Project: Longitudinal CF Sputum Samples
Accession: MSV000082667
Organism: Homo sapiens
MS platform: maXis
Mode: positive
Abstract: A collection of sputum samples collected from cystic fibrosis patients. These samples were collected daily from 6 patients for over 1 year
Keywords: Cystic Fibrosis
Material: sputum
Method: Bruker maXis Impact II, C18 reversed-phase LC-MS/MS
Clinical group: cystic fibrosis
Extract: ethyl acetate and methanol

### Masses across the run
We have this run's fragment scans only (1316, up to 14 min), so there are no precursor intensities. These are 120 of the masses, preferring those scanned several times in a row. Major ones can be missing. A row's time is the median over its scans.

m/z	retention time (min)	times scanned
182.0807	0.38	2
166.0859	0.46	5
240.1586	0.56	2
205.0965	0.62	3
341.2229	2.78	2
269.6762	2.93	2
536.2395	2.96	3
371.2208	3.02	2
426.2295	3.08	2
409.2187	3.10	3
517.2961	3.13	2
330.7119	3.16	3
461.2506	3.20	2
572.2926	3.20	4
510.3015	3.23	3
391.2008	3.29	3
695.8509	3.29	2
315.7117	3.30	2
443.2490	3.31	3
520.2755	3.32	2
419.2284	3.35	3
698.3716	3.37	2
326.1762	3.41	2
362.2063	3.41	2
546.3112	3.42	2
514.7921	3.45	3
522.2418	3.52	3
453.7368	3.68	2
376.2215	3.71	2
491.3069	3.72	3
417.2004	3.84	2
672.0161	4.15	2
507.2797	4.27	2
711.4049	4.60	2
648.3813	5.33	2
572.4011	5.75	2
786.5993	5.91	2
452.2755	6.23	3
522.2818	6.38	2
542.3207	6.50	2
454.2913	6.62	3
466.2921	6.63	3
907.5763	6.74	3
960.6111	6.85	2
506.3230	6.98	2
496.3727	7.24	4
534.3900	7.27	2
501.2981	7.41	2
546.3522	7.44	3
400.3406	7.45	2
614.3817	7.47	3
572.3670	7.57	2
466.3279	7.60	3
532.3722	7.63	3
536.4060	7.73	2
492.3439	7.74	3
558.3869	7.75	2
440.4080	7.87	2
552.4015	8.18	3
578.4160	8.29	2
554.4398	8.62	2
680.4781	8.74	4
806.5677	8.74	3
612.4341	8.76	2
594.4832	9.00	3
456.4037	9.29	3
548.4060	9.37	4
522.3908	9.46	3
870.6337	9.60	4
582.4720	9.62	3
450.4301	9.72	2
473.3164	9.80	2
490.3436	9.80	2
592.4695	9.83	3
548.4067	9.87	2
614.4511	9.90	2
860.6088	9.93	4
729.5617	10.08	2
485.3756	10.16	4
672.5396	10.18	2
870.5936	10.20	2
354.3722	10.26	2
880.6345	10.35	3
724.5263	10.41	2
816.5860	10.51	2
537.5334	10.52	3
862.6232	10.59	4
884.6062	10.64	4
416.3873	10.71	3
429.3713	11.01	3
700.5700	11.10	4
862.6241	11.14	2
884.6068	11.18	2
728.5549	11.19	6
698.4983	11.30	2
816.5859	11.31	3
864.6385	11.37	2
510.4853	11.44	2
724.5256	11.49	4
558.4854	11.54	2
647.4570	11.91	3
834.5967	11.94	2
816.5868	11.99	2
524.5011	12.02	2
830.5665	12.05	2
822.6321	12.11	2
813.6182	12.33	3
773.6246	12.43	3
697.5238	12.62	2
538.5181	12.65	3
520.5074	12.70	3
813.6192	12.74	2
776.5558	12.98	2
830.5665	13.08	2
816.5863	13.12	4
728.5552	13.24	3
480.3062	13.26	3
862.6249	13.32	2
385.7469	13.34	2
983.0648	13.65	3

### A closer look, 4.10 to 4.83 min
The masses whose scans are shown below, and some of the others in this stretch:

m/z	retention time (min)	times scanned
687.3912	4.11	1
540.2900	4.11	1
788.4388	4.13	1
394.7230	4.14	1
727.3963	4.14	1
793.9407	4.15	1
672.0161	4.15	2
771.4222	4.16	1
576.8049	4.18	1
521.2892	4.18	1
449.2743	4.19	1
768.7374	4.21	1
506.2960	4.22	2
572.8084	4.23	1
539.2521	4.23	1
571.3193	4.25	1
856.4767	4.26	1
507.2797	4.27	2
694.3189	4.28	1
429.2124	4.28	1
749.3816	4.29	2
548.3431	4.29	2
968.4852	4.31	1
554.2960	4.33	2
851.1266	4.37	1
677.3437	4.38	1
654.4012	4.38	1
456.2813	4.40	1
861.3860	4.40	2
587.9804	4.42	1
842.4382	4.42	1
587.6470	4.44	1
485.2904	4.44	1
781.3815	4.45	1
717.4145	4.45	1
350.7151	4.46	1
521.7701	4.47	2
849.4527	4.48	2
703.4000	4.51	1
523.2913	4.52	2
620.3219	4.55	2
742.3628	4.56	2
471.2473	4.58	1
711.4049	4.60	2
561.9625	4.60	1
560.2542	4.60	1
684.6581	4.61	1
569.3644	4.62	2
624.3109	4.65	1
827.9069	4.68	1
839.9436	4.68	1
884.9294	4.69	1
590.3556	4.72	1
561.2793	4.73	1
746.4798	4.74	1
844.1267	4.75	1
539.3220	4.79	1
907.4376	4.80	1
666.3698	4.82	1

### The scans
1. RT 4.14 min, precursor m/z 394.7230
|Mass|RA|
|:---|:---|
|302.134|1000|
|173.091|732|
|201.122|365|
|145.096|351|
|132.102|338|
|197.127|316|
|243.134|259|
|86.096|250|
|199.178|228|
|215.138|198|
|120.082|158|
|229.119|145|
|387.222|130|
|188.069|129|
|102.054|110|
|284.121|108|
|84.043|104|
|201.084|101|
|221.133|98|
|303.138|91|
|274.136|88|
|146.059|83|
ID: Low-mass fragments fit 173.091 C7H13N2O3+, 145.096 C6H13N2O2+, 132.102 C6H14NO2+, 102.054 C4H8NO2+, 86.096 C5H12N+. Possible markers: 86.096 (leucine or isoleucine immonium).

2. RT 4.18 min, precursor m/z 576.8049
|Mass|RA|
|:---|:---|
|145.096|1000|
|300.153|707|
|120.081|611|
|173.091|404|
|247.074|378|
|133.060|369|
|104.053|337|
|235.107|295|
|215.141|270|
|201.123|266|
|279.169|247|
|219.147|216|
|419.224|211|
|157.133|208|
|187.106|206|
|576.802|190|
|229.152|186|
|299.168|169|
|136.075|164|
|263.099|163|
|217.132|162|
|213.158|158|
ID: Low-mass fragments fit 173.091 C7H13N2O3+, 157.133 C8H17N2O+, 145.096 C6H13N2O2+, 136.075 C8H10NO+, 120.081 C8H10N+. Possible markers: 136.075 (tyrosine immonium), 120.081 (phenylalanine immonium).

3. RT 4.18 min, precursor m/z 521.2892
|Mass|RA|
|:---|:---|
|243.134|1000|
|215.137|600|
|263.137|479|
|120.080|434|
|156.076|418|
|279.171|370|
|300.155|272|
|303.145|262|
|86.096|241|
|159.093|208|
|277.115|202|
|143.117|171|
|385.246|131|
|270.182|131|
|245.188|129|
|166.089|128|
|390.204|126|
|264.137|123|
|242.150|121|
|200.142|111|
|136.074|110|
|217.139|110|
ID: Low-mass fragments fit 156.076 C6H10N3O2+, 143.117 C7H15N2O+, 120.080 C8H10N+, 86.096 C5H12N+. Possible markers: 120.080 (phenylalanine immonium), 86.096 (leucine or isoleucine immonium).

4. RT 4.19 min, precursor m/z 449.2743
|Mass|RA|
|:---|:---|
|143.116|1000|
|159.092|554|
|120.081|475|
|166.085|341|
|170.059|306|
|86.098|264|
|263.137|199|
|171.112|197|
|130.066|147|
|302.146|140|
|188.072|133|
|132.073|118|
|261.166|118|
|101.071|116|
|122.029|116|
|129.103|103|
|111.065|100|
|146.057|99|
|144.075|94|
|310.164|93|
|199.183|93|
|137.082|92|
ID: Best ion formula, uncertain: C23H37N4O5+.
Peak formulas, by exact mass: 101.071 C4H9N2O+ | 137.082 C6H9N4+ | 143.116 C7H15N2O+ | 159.092 C10H11N2+ | 166.085 C7H10N4O+• | 171.112 C8H15N2O2+ | 263.137 C14H19N2O3+ | 310.164 C16H24NO5+

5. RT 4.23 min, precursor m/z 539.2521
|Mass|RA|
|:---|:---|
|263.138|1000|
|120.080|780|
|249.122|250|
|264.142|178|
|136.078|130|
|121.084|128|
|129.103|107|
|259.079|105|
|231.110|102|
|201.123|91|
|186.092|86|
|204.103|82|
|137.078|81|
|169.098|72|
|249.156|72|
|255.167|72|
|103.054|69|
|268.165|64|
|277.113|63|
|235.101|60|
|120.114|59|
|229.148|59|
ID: Best ion formula, uncertain: C25H39N4O7S+.
Peak formulas, by exact mass: 103.054 C8H7+ | 120.080 C8H10N+ | 120.114 C4H14N3O+ | 129.103 C6H13N2O+ | 136.078 C5H14NOS+ | 201.123 C9H17N2O3+ | 229.148 C10H21N4S+ | 235.101 C11H15N4S+ | 249.122 C13H17N2O3+ | 249.156 C9H21N4O4+ | 259.079 C9H13N3O6+• | 263.138 C14H19N2O3+ | 268.165 C13H22N3O3+ | 277.113 C9H17N4O6+
Chance of each structure for C25H38N4O7S [M+H]+: CSCCC(NC(=O)C(CCC(=O)O)NC(=O)C(N)Cc1ccccc1)C(=O)NC(CC(C)C)C(=O)O (in silico), p=0.05 | CSCCC(NC(=O)C(CC(C)C)NC(=O)C(CCC(=O)O)NC(=O)C(N)Cc1ccccc1)C(=O)O (in silico), p=0.03 | CSCCC(NC(=O)C(CC(C)C)NC(=O)C(Cc1ccccc1)NC(=O)CCC(N)C(=O)O)C(=O)O (in silico), p=0.03 | something else, p=0.89

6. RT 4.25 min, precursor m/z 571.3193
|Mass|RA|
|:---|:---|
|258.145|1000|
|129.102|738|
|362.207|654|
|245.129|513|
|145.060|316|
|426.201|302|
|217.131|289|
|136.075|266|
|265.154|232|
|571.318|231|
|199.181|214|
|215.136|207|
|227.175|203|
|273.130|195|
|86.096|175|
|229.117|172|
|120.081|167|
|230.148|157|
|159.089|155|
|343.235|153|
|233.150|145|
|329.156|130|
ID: Low-mass fragments fit 145.060 C5H9N2O3+, 129.102 C6H13N2O+, 86.096 C5H12N+. Possible markers: 86.096 (leucine or isoleucine immonium).

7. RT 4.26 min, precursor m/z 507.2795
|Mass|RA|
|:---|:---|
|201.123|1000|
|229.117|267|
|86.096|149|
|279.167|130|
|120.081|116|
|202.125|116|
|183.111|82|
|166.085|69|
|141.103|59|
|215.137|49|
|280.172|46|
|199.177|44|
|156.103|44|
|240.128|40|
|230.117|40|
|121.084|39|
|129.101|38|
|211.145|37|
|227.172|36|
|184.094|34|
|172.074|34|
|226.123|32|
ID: [M+H]+ of C25H38N4O7; a weak lead is CC(C)CC(NC(=O)C(NC(=O)C(N)CCC(=O)O)C(C)C)C(=O)NC(Cc1ccccc1)C(=O)O or something close to it.
Peak formulas, by exact mass: 86.096 C5H12N+ | 120.081 C8H10N+ | 166.085 C9H12NO2+ | 201.123 C9H17N2O3+ | 229.117 C10H17N2O4+ | 230.117 C14H16NO2+

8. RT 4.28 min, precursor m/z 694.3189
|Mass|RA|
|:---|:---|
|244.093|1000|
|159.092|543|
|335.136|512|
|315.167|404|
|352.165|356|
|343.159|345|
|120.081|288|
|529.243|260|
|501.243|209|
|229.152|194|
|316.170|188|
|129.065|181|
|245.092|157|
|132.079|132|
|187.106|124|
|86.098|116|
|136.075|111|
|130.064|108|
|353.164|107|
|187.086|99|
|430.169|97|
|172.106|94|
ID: C34H44N7O9+; most likely C34H43N7O9 as [M+H]+. No structure assigned.
Peak formulas, by exact mass: 120.081 C8H10N+ | 129.065 C5H9N2O2+ | 130.064 C9H8N+ | 136.075 C8H10NO+ | 159.092 C10H11N2+ | 187.086 C11H11N2O+ | 245.092 C13H13N2O3+ | 343.159 C14H23N4O6+ | 352.165 C20H22N3O3+ | 501.243 C24H33N6O6+

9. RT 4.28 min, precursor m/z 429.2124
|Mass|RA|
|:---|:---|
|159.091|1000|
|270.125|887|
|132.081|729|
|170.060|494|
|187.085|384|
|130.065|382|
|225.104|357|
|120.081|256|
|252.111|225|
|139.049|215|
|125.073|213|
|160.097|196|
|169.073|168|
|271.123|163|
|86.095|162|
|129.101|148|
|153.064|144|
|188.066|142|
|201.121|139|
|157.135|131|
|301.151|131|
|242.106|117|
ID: Best ion formula, uncertain: C22H29N4O5+.
Peak formulas, by exact mass: 120.081 C8H10N+ | 129.101 C6H13N2O+ | 130.065 C9H8N+ | 132.081 C9H10N+ | 159.091 C10H11N2+ | 169.073 C8H11NO3+• | 170.060 C11H8NO+ | 188.066 C6H10N3O4+ | 252.111 C15H14N3O+ | 270.125 C17H18O3+• | 271.123 C19H15N2+

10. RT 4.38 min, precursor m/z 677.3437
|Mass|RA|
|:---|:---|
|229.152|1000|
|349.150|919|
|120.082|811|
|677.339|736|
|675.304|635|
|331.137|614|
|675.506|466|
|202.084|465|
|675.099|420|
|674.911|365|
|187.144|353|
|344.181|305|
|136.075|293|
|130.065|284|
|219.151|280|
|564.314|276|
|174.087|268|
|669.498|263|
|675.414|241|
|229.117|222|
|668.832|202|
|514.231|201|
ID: Low-mass fragments fit 174.087 C6H12N3O3+, 136.075 C8H10NO+, 130.065 C9H8N+. Possible markers: 136.075 (tyrosine immonium), 130.065 (indole methylene).

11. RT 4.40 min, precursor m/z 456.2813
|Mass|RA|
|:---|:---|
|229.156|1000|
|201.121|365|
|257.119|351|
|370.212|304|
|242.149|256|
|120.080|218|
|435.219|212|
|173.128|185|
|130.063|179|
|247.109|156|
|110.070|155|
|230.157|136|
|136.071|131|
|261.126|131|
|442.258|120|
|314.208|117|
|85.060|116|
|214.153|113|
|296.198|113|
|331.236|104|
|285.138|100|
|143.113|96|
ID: Low-mass fragments fit 173.128 C8H17N2O2+, 120.080 C8H10N+. Possible markers: 120.080 (phenylalanine immonium).

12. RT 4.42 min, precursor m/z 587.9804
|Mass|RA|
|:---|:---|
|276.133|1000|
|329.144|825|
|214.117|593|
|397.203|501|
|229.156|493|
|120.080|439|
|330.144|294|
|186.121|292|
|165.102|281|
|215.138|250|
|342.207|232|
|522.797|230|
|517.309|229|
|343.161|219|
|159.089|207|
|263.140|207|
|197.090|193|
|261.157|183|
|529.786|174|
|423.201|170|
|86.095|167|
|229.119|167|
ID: Low-mass fragments fit 165.102 C9H13N2O+, 120.080 C8H10N+. Possible markers: 120.080 (phenylalanine immonium).

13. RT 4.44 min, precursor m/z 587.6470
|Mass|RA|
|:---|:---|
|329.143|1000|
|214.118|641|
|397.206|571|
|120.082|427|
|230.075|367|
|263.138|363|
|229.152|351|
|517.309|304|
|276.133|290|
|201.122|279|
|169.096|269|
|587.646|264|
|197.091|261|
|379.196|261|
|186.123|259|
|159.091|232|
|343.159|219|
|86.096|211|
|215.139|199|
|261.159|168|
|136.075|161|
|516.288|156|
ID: Low-mass fragments fit 159.091 C10H11N2+, 86.096 C5H12N+. Possible markers: 159.091 (tryptophan immonium), 86.096 (leucine or isoleucine immonium).

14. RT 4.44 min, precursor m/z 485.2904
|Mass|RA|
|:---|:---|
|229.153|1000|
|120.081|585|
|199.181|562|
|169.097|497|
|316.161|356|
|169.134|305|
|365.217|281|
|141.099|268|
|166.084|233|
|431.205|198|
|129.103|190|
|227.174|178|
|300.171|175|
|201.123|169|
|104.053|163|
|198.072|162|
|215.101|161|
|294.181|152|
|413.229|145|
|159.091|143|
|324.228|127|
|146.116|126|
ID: Low-mass fragments fit 169.134 C9H17N2O+, 159.091 C10H11N2+, 120.081 C8H10N+. Possible markers: 120.081 (phenylalanine immonium).

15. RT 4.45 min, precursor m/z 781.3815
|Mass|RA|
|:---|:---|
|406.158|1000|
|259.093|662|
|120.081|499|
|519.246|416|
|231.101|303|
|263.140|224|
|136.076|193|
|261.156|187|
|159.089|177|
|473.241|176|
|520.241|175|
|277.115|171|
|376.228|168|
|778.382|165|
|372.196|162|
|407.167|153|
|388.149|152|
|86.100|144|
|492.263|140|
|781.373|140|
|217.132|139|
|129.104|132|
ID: Low-mass fragments fit 136.076 C8H10NO+, 120.081 C8H10N+. Possible markers: 136.076 (tyrosine immonium), 120.081 (phenylalanine immonium).

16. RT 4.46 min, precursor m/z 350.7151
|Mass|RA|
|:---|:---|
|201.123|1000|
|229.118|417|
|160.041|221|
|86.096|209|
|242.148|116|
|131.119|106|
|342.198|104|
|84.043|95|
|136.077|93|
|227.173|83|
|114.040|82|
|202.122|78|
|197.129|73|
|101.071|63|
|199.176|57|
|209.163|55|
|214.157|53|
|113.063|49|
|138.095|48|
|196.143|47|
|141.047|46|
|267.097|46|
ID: Low-mass fragments fit 101.071 C4H9N2O+, 86.096 C5H12N+. Possible markers: 86.096 (leucine or isoleucine immonium).

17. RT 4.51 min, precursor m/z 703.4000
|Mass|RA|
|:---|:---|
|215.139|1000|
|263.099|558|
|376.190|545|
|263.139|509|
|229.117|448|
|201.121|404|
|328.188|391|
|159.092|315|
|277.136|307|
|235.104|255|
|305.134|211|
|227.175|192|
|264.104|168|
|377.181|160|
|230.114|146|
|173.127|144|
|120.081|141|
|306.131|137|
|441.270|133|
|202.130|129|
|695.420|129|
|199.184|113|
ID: C35H55N6O9+; most likely C35H54N6O9 as [M+H]+. No structure assigned. This scan alone may not settle the call.
Peak formulas, by exact mass: 120.081 C8H10N+ | 159.092 C10H11N2+ | 202.130 C7H16N5O2+ | 215.139 C10H19N2O3+ | 227.175 C12H23N2O2+ | 229.117 C10H17N2O4+ | 263.139 C14H19N2O3+ | 376.190 C24H26NO3+ | 377.181 C18H25N4O5+ | 441.270 C21H37N4O6+

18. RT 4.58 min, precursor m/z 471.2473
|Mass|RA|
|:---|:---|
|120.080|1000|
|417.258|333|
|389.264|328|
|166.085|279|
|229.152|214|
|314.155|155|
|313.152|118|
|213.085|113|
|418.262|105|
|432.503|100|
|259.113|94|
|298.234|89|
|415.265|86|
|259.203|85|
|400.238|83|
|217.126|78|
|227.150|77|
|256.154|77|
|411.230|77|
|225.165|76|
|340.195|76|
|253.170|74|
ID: Low-mass fragments fit 120.080 C8H10N+. Possible markers: 120.080 (phenylalanine immonium).

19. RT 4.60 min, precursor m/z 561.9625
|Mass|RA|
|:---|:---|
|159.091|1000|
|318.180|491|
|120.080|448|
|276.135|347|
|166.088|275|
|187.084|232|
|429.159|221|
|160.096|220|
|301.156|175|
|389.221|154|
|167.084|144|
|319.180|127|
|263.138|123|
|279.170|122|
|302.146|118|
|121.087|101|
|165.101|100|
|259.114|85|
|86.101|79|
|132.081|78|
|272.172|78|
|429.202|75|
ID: Low-mass fragments fit 159.091 C10H11N2+, 120.080 C8H10N+. Possible markers: 159.091 (tryptophan immonium), 120.080 (phenylalanine immonium).

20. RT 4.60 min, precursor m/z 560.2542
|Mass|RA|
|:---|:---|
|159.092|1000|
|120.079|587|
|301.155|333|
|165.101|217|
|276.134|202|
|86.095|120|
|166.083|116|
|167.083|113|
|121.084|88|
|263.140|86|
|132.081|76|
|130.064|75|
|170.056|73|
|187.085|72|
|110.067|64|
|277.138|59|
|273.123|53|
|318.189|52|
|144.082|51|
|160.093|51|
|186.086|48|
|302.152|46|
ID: Best ion formula, uncertain: C27H38N5O6S+. This scan alone may not settle the call.
Peak formulas, by exact mass: 130.064 C9H8N+ | 132.081 C9H10N+ | 159.092 C10H11N2+ | 165.101 C9H13N2O+ | 170.056 C6H8N3O3+ | 187.085 C11H11N2O+ | 276.134 C14H18N3O3+ | 301.155 C17H21N2O3+

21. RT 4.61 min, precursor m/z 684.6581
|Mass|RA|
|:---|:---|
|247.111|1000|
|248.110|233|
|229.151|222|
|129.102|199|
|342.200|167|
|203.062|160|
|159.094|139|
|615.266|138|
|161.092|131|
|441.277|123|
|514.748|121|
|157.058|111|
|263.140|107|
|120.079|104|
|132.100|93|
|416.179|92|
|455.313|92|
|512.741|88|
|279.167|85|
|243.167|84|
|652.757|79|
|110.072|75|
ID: Low-mass fragments fit 161.092 C6H13N2O3+, 129.102 C6H13N2O+.

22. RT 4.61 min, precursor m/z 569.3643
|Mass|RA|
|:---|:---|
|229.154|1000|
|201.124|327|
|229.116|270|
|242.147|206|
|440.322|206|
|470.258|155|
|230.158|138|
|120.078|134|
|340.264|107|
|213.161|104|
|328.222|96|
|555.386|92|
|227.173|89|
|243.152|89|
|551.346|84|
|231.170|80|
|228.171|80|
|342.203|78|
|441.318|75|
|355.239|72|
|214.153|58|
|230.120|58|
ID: C27H49N6O7+; most likely C27H48N6O7 as [M+H]+. No structure assigned. This scan alone may not settle the call.
Peak formulas, by exact mass: 229.116 C8H15N5O3+• | 229.154 C11H21N2O3+ | 231.170 C11H23N2O3+ | 242.147 C9H18N6O2+• | 328.222 C16H30N3O4+ | 340.264 C23H34NO+ | 440.322 C22H42N5O4+ | 470.258 C21H36N5O7+ (C6H13N lost)

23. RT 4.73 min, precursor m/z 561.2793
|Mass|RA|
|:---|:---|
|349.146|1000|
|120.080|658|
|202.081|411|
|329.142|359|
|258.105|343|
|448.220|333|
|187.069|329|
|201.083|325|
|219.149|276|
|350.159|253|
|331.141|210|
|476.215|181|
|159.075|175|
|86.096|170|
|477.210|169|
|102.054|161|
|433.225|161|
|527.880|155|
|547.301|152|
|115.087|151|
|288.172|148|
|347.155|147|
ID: Low-mass fragments fit 120.080 C8H10N+, 86.096 C5H12N+. Possible markers: 120.080 (phenylalanine immonium), 86.096 (leucine or isoleucine immonium).

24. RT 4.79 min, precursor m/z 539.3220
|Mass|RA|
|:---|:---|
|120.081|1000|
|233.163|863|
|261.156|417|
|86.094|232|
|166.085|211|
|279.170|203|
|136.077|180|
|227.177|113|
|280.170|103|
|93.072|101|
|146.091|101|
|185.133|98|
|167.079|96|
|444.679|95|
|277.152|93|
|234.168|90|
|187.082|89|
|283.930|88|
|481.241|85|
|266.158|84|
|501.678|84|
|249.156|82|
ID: Best ion formula, uncertain: C30H43N4O5+.
Peak formulas, by exact mass: 120.081 C8H10N+ | 146.091 C5H12N3O2+ | 166.085 C9H12NO2+ | 187.082 C6H11N4O3+ | 261.156 C10H21N4O4+ | 279.170 C15H23N2O3+ | 280.170 C19H22NO+ | 481.241 C26H33N4O5+ (C4H10 lost)
Chance of each structure for C30H42N4O5 [M+H]+: CC(C)CC(N)C(=O)NC(CC(C)C)C(=O)NC(Cc1ccccc1)C(=O)NC(Cc1ccccc1)C(=O)O, p=0.10 | something else, p=0.90

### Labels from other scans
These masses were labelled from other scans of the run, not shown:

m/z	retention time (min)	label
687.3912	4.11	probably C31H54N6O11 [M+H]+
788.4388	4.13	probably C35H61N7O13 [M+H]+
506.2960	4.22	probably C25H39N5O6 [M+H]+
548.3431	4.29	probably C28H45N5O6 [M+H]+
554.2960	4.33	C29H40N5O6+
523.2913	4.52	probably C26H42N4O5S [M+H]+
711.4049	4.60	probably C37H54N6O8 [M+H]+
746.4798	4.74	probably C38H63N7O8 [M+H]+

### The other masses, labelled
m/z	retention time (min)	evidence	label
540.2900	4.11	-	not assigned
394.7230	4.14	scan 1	not assigned
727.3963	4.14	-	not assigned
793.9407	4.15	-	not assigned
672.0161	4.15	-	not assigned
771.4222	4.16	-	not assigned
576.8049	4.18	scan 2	not assigned
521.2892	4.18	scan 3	not assigned
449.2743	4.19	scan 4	tentatively C23H37N4O5+
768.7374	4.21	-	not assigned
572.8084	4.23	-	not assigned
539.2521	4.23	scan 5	tentatively C25H39N4O7S+
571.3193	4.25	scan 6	not assigned
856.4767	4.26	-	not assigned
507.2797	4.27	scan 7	tentatively CC(C)CC(NC(=O)C(NC(=O)C(N)CCC(=O)O)C(C)C)C(=O)NC(Cc1ccccc1)C(=O)O or an isomer, C25H38N4O7 [M+H]+
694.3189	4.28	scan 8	probably C34H43N7O9 [M+H]+
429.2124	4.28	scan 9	tentatively C22H29N4O5+
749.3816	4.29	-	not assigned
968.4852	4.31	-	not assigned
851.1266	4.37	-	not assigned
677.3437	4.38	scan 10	not assigned
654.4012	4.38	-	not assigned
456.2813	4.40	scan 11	not assigned
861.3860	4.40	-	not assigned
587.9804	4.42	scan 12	not assigned
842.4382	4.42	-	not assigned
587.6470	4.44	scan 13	not assigned
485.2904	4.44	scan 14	not assigned
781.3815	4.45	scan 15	not assigned
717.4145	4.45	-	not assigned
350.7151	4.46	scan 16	not assigned
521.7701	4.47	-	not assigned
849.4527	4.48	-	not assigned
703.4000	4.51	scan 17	probably C35H54N6O9 [M+H]+
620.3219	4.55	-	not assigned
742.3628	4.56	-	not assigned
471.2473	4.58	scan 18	not assigned
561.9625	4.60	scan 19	not assigned
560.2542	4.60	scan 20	tentatively C27H38N5O6S+
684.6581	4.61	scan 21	not assigned
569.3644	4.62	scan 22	probably C27H48N6O7 [M+H]+
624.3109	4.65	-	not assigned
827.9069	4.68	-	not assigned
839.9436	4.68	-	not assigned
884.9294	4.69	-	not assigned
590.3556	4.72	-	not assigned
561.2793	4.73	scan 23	not assigned
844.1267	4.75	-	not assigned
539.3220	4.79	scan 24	tentatively C30H43N4O5+
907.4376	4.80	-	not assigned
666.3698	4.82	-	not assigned